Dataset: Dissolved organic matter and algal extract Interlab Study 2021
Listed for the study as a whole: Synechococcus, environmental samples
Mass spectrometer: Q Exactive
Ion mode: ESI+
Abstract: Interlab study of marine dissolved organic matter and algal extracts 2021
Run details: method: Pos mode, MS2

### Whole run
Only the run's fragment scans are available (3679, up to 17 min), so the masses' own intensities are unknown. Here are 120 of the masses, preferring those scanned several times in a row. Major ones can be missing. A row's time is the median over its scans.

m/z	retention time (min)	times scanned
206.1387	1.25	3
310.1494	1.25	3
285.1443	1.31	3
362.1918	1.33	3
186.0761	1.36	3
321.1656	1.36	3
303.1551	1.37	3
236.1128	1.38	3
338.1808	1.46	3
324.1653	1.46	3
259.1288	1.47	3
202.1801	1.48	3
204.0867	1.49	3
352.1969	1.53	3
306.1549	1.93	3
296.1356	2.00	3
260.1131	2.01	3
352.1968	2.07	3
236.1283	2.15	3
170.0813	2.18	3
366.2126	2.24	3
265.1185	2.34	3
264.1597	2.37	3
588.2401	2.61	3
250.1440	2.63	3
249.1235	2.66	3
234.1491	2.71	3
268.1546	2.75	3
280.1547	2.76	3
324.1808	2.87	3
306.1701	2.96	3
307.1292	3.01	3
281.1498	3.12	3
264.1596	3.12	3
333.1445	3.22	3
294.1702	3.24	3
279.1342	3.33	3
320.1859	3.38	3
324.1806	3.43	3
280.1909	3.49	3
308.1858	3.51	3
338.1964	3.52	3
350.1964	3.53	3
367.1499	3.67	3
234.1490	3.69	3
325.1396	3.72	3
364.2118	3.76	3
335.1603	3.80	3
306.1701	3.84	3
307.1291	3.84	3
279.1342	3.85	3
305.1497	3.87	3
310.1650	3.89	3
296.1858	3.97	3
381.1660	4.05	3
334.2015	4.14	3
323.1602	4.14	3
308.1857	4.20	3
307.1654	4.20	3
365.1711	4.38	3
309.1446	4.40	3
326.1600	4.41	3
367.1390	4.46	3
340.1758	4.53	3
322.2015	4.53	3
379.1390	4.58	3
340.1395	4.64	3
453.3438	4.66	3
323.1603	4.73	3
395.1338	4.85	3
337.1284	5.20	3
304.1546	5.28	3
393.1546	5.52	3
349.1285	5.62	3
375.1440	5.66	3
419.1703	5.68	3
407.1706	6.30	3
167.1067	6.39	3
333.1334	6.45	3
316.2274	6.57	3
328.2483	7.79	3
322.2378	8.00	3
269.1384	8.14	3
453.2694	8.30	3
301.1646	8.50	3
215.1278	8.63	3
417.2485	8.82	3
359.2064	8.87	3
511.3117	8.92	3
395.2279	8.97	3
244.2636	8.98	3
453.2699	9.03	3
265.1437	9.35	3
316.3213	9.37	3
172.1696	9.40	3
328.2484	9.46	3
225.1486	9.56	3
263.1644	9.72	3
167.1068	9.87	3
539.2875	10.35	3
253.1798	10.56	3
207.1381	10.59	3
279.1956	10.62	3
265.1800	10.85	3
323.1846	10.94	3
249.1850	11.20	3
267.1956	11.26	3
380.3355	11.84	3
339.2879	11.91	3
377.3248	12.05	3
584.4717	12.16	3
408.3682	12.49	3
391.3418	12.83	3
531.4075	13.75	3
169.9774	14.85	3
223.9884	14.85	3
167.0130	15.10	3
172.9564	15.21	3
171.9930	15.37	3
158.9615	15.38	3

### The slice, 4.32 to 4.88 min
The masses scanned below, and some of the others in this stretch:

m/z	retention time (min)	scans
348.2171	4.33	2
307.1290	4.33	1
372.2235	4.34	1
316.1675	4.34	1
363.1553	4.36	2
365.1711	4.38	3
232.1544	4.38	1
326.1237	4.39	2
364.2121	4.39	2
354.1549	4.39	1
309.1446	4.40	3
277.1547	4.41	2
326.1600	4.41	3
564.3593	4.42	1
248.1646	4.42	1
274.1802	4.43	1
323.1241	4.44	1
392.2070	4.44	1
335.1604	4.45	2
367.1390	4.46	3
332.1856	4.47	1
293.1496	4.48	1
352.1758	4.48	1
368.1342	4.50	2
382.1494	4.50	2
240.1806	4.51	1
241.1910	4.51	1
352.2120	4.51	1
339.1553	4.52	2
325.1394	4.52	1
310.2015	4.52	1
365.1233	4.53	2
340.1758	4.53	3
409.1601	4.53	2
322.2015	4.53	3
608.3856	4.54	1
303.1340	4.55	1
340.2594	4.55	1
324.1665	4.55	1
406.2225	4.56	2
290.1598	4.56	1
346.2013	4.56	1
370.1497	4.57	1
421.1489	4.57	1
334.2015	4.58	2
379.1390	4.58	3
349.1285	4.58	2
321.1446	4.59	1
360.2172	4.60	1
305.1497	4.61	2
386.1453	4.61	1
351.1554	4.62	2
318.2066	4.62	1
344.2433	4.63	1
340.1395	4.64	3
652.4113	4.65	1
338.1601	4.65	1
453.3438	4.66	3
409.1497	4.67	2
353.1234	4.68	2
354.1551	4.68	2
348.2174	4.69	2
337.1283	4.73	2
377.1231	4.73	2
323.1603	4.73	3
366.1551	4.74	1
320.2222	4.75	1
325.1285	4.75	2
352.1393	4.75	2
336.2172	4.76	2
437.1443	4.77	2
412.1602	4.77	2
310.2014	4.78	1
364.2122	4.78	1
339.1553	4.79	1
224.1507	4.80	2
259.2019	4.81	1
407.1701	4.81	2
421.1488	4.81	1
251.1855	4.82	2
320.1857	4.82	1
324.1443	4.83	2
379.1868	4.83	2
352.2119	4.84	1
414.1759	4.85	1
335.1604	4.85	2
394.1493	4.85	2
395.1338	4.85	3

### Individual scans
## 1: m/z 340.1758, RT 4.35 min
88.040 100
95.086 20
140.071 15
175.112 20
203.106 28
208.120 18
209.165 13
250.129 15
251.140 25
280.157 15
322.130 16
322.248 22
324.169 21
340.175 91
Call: Fragments: 250.129 C10H20NO6+, 203.106 C13H15O2+, 175.112 C12H15O+, 140.071 C7H10NO2+, 95.086 C7H11+, 88.040 C3H6NO2+. C17H26NO6+; most likely C17H25NO6 as [M+H]+. No structure assigned. (p = 0.88)

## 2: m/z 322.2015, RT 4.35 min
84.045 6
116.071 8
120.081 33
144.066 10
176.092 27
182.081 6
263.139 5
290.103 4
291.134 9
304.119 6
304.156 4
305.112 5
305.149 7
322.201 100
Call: Assigned ions: 176.092 C7H14NO4+, 120.081 C8H10N+. Best ion formula, uncertain: C18H28NO4+. (p = 0.77)

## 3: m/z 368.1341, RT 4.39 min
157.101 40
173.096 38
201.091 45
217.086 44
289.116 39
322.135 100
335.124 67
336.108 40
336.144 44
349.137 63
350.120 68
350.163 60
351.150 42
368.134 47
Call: Best ion formula, uncertain: C17H22NO8+. (p = 0.72)

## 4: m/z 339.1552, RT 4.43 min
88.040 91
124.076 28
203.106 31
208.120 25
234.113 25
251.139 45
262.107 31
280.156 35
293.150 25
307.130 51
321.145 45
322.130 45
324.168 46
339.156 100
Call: Peaks explained: 307.130 C15H19N2O5+, 251.139 C13H19N2O3+, 88.040 C3H6NO2+. Ion formula C16H23N2O6+; adduct and structure open. (p = 0.97)

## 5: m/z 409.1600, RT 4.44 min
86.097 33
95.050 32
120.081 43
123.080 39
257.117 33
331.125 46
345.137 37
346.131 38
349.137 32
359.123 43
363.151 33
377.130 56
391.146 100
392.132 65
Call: Best ion formula, uncertain: C19H25N2O8+. Another ion of the same compound would help confirm this. (p = 0.61)

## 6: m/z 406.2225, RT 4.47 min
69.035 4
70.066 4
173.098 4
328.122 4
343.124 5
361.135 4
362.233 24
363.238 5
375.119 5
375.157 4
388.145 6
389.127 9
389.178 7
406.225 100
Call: Best ion formula, uncertain: C22H32NO6+. A better scan would help confirm this. (p = 0.88)

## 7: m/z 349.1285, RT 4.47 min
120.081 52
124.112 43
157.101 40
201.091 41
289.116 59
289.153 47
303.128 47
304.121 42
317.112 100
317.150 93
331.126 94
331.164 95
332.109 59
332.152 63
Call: Reads as metal adduct ion. (p = 0.52)

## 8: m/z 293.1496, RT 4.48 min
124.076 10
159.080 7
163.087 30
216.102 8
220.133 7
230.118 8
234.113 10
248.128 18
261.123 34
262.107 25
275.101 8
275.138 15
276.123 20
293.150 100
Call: Assigned ions: 276.123 C15H18NO4+, 261.123 C14H17N2O3+, 163.087 C9H11N2O+. C15H21N2O4+; most likely C15H20N2O4 as [M+H]+. No structure assigned. (p = 0.85).
Chance of each structure for C15H20N2O4 [M+H]+:
  9% Epiderstatin, CC1CC(C)C(O)=NC1=CC(=O)CC1CC(=O)N=C(O)C1
  7% Bripiodionen, CC(C)C1OC(=C2C(=O)C(CC(N)=O)N=C2O)C=CC1C
  84% other

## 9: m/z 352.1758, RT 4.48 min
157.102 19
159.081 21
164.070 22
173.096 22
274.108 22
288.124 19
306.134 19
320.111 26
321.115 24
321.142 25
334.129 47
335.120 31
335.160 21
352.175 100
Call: Assigned ions: 274.108 C15H16NO4+, 164.070 C9H10NO2+. Best ion formula, uncertain: C18H26NO6+. (p = 0.84)

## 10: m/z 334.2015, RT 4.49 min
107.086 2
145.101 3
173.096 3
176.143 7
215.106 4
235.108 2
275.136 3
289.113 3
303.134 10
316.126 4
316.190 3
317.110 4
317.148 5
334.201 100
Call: Fragments: 176.143 C12H18N+, 173.096 C12H13O+, 145.101 C11H13+, 107.086 C8H11+. Best ion formula, uncertain: C19H28NO4+. (p = 0.87)

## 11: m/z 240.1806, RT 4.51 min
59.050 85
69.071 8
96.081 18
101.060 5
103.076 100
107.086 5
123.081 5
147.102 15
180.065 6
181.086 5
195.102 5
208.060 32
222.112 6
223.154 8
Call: Assigned product ions: 223.154 C10H23O5+, 147.102 C7H15O3+, 103.076 C5H11O2+, 101.060 C5H9O2+, 69.071 C5H9+, 59.050 C3H7O+. [M+NH4]+ of C10H22O5, probably Tetraglyme, COCCOCCOCCOCCOC. (p = 0.75).
Chance of each structure for C10H22O5 [M+NH4]+:
  75% Tetraglyme, COCCOCCOCCOCCOC
  25% other

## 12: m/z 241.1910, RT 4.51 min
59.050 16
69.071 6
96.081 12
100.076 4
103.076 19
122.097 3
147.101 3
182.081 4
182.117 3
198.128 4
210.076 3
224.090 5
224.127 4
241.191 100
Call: Mass differences fit C3H9N to 182.117. By mass alone: 122.097 C8H12N+, 103.076 C5H11O2+, 100.076 C5H10NO+, 96.081 C6H10N+, 69.071 C5H9+.

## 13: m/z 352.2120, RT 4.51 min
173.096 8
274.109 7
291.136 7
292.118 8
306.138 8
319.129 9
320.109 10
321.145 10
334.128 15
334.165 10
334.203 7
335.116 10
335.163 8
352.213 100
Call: Assigned ions: 334.203 C19H28NO4+, 173.096 C12H13O+. Best ion formula, uncertain: C19H30NO5+.

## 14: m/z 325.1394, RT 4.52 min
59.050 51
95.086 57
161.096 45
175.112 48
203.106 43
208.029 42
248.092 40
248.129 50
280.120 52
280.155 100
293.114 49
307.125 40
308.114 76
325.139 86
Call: Best ion formula, uncertain: C15H21N2O6+. This spectrum alone may not be enough to confirm it. (p = 0.61)

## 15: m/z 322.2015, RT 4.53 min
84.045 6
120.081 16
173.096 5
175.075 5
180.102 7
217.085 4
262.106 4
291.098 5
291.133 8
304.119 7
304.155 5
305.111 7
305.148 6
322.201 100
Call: Best ion formula, uncertain: C18H28NO4+.

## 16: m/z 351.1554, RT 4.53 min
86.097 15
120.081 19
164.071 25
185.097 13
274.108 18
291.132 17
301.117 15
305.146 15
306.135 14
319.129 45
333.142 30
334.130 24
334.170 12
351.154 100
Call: Peaks explained: 334.130 C17H20NO6+, 319.129 C16H19N2O5+, 164.071 C9H10NO2+, 120.081 C8H10N+. Best ion formula, uncertain: C17H23N2O6+. (p = 0.67)

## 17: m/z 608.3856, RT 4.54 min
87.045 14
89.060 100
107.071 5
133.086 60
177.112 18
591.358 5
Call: Peaks explained: 177.112 C8H17O4+, 89.060 C4H9O2+, 87.045 C4H7O2+. Formula C26H54O14, ion [M+NH4]+. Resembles HO-PEG13-OH (OCCOCCOCCOCCOCCOCCOCCOCCOCCOCCOCCOCCOCCO) but not peak for peak; possibly an isomer.

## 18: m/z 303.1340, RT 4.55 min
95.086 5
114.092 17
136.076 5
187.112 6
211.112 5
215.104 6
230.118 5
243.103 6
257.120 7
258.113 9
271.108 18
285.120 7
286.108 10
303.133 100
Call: Assigned ions: 286.108 C16H16NO4+, 271.108 C15H15N2O3+, 258.113 C15H16NO3+, 114.092 C6H12NO+. Best ion formula, uncertain: C16H19N2O4+. (p = 0.72)

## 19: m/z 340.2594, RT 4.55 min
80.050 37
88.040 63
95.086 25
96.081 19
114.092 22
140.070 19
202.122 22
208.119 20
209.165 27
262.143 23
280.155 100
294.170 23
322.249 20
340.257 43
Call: Mass differences fit H2O to 322.249. By mass alone: 114.092 C6H12NO+, 96.081 C6H10N+, 95.086 C7H11+, 88.040 C3H6NO2+, 80.050 C5H6N+.

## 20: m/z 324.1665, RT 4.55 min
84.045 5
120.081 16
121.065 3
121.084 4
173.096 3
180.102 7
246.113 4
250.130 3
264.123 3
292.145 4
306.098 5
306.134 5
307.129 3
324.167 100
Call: By mass alone: 120.081 C8H10N+, 84.045 C4H6NO+.

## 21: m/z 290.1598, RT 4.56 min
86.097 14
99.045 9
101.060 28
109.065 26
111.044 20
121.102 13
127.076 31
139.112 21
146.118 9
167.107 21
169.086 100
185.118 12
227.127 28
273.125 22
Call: Fragments: 169.086 C9H13O3+, 127.076 C7H11O2+, 101.060 C5H9O2+. C13H24NO6+; most likely C13H20O6 as [M+NH4]+. No structure assigned. (p = 0.88).
Chance of each structure for C13H20O6 [M+NH4]+:
  5% 6,8-dioxotridecanedioic acid, O=C(O)CCCCC(=O)CC(=O)CCCCC(=O)O
  3% CCC1CC(=O)OC(C)CC(=O)OC(C)CC(=O)O1
  3% CC(C)(CC(=O)CC(=O)CC(C)(C)C(=O)O)C(=O)O (in silico)
  89% other

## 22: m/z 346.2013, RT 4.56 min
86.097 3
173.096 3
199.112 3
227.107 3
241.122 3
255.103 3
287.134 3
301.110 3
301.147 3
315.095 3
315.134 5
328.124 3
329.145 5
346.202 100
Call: Fragment formulas: 227.107 C15H15O2+, 199.112 C14H15O+, 173.096 C12H13O+. Best ion formula, uncertain: C20H28NO4+. (p = 0.82)

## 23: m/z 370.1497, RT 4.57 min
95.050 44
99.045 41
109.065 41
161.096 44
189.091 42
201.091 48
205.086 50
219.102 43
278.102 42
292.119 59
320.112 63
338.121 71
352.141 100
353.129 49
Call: Assigned product ions: 352.141 C17H22NO7+, 292.119 C15H18NO5+, 205.086 C12H13O3+. Ion formula C17H24NO8+; adduct and structure open. (p = 1.00)

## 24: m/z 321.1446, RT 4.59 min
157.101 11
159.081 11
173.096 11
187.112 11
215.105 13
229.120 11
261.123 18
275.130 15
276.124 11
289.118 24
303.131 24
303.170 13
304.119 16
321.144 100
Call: Fragments: 289.118 C15H17N2O4+, 261.123 C14H17N2O3+. C16H21N2O5+; most likely C16H20N2O5 as [M+H]+. No structure assigned. (p = 0.85).
Chance of each structure for C16H20N2O5 [M+H]+:
  19% Eterobarb, CCC1(c2ccccc2)C(=O)N(COC)C(=O)N(COC)C1=O
  10% CC1CCC2C(OC(=O)C23CCN=N3)C(C)(O)C12C=CC(=O)O2
  5% CC1CCC2C(OC(=O)C23CCN=N3)C2(C)OC(=O)C=CC12O
  66% other

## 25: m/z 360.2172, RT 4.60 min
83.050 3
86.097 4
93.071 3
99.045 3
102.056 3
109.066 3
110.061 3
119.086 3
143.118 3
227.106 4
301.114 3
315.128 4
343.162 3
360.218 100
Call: Best ion formula, uncertain: C21H30NO4+. A better scan would help confirm this. (p = 0.77)

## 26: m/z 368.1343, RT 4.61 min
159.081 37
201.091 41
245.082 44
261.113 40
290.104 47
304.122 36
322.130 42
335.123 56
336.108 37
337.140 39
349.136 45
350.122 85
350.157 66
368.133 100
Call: Best ion formula, uncertain: C17H22NO8+. A better scan would help confirm this. (p = 0.76)

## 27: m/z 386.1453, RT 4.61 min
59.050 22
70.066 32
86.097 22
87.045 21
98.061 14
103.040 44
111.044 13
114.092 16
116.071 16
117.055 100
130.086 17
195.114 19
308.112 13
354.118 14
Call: Assigned product ions: 117.055 C5H9O3+, 103.040 C4H7O3+, 86.097 C5H12N+, 70.066 C4H8N+. Best ion formula, uncertain: C17H24NO9+. (p = 0.72)

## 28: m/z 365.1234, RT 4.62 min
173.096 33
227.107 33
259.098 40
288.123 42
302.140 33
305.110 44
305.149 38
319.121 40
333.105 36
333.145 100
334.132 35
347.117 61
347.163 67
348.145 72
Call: Ion formula C18H21O8+; adduct and structure open. A better scan would help confirm this.

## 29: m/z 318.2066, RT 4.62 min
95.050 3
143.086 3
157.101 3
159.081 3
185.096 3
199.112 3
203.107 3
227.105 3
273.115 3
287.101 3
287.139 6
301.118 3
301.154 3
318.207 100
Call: Best ion formula, uncertain: C19H28NO3+. (p = 0.82)

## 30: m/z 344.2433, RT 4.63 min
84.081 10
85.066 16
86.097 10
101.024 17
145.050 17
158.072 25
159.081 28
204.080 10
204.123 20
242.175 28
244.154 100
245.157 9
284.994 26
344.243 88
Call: Best ion formula, uncertain: C18H34NO5+. (p = 0.75)

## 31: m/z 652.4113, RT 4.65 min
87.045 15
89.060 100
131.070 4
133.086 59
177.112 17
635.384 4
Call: Assigned product ions: 177.112 C8H17O4+, 89.060 C4H9O2+, 87.045 C4H7O2+. [M+NH4]+ of C28H58O15. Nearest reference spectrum HO-PEG14-OH, OCCOCCOCCOCCOCCOCCOCCOCCOCCOCCOCCOCCOCCOCCO; the fit is partial, so an isomer is as likely.

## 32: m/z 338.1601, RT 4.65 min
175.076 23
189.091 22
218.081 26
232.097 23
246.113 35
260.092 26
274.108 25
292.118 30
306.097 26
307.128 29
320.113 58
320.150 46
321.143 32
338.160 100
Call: Assigned ions: 320.150 C17H22NO5+, 292.118 C15H18NO5+, 274.108 C15H16NO4+, 260.092 C14H14NO4+, 246.113 C14H16NO3+, 218.081 C12H12NO3+. Ion formula C17H24NO6+; adduct and structure open. (p = 0.97)

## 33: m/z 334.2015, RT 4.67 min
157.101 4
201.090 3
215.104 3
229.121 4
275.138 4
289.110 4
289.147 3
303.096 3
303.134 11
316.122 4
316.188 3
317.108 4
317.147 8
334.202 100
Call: Best ion formula, uncertain: C19H28NO4+.

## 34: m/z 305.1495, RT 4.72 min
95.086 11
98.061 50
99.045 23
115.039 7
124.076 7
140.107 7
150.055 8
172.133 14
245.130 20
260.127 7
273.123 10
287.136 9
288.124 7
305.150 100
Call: Ion formula C16H21N2O4+; adduct and structure open. (p = 0.98)

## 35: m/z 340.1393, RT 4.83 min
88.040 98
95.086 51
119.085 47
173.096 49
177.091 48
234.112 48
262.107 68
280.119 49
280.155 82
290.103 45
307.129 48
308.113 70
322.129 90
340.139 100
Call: Peaks explained: 322.129 C16H20NO6+, 308.113 C15H18NO6+, 280.119 C14H18NO5+, 262.107 C14H16NO4+, 95.086 C7H11+, 88.040 C3H6NO2+. C16H22NO7+; most likely C16H21NO7 as [M+H]+. No structure assigned. (p = 0.93)

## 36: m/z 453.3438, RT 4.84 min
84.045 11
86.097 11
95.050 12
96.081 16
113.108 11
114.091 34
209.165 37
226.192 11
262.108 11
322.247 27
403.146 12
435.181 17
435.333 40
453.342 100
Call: By mass alone: 114.091 C6H12NO+, 113.108 C6H13N2+, 96.081 C6H10N+, 95.050 C6H7O+, 86.097 C5H12N+.

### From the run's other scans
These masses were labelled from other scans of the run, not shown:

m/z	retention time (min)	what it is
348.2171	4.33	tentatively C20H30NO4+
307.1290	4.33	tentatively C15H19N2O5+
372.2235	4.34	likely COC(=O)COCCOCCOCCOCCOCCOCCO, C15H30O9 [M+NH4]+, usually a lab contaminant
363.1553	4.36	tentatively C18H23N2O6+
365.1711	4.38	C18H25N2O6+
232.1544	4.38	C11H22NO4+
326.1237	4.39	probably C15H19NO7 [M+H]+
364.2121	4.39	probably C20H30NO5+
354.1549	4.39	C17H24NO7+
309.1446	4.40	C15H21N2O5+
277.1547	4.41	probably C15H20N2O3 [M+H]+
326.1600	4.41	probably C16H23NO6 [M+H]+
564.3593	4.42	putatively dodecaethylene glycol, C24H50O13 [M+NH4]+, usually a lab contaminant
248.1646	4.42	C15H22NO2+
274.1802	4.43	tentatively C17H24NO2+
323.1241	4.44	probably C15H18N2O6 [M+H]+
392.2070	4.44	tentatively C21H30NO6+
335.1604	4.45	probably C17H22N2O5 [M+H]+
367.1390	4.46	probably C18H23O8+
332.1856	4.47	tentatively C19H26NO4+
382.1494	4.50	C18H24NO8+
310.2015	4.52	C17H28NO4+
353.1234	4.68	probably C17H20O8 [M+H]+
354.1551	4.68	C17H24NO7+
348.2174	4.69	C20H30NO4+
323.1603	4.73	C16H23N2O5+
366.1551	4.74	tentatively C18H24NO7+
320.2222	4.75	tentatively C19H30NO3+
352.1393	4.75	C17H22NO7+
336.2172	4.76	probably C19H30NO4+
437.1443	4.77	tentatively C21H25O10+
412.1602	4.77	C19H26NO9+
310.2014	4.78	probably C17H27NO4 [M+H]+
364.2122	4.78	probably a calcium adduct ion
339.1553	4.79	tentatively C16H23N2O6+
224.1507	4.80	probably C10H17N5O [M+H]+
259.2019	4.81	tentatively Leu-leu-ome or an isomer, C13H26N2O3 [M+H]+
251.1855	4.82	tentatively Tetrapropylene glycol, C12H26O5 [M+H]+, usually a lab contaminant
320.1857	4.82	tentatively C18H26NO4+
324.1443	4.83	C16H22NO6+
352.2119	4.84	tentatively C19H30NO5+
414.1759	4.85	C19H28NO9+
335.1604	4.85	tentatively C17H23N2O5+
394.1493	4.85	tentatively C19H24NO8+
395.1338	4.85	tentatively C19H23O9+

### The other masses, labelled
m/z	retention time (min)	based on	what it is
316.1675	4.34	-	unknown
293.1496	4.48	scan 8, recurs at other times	probably C15H20N2O4 [M+H]+ (perhaps background, or a peak's tail)
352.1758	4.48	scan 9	tentatively C18H26NO6+
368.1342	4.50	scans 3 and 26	tentatively C17H22NO8+
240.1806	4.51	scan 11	likely Tetraglyme, C10H22O5 [M+NH4]+, usually a lab contaminant
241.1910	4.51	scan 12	unknown
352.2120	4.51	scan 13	tentatively C19H30NO5+
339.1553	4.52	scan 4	C16H23N2O6+
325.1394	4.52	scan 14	tentatively C15H21N2O6+
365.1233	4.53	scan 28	probably C18H21O8+
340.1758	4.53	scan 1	probably C17H25NO6 [M+H]+
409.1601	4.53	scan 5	tentatively C19H25N2O8+
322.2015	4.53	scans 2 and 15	tentatively C18H28NO4+
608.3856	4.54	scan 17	tentatively HO-PEG13-OH or an isomer, C26H54O14 [M+NH4]+, usually a lab contaminant
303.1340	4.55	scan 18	tentatively C16H19N2O4+
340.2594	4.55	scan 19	unknown
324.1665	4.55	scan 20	unknown
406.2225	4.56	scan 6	tentatively C22H32NO6+
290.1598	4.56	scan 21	probably C13H20O6 [M+NH4]+
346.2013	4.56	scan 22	tentatively C20H28NO4+
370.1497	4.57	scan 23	C17H24NO8+
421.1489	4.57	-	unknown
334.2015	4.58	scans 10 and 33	tentatively C19H28NO4+
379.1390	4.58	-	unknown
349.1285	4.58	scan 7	probably a metal adduct ion
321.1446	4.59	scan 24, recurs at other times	probably C16H20N2O5 [M+H]+ (perhaps background, or a peak's tail)
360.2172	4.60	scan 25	tentatively C21H30NO4+
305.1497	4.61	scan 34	C16H21N2O4+
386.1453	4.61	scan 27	tentatively C17H24NO9+
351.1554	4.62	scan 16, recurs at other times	tentatively C17H23N2O6+ (perhaps background, or a peak's tail)
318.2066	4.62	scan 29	tentatively C19H28NO3+
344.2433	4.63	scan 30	tentatively C18H34NO5+
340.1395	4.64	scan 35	probably C16H21NO7 [M+H]+
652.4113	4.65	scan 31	tentatively HO-PEG14-OH or an isomer, C28H58O15 [M+NH4]+, usually a lab contaminant
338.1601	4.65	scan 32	C17H24NO6+
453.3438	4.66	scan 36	unknown
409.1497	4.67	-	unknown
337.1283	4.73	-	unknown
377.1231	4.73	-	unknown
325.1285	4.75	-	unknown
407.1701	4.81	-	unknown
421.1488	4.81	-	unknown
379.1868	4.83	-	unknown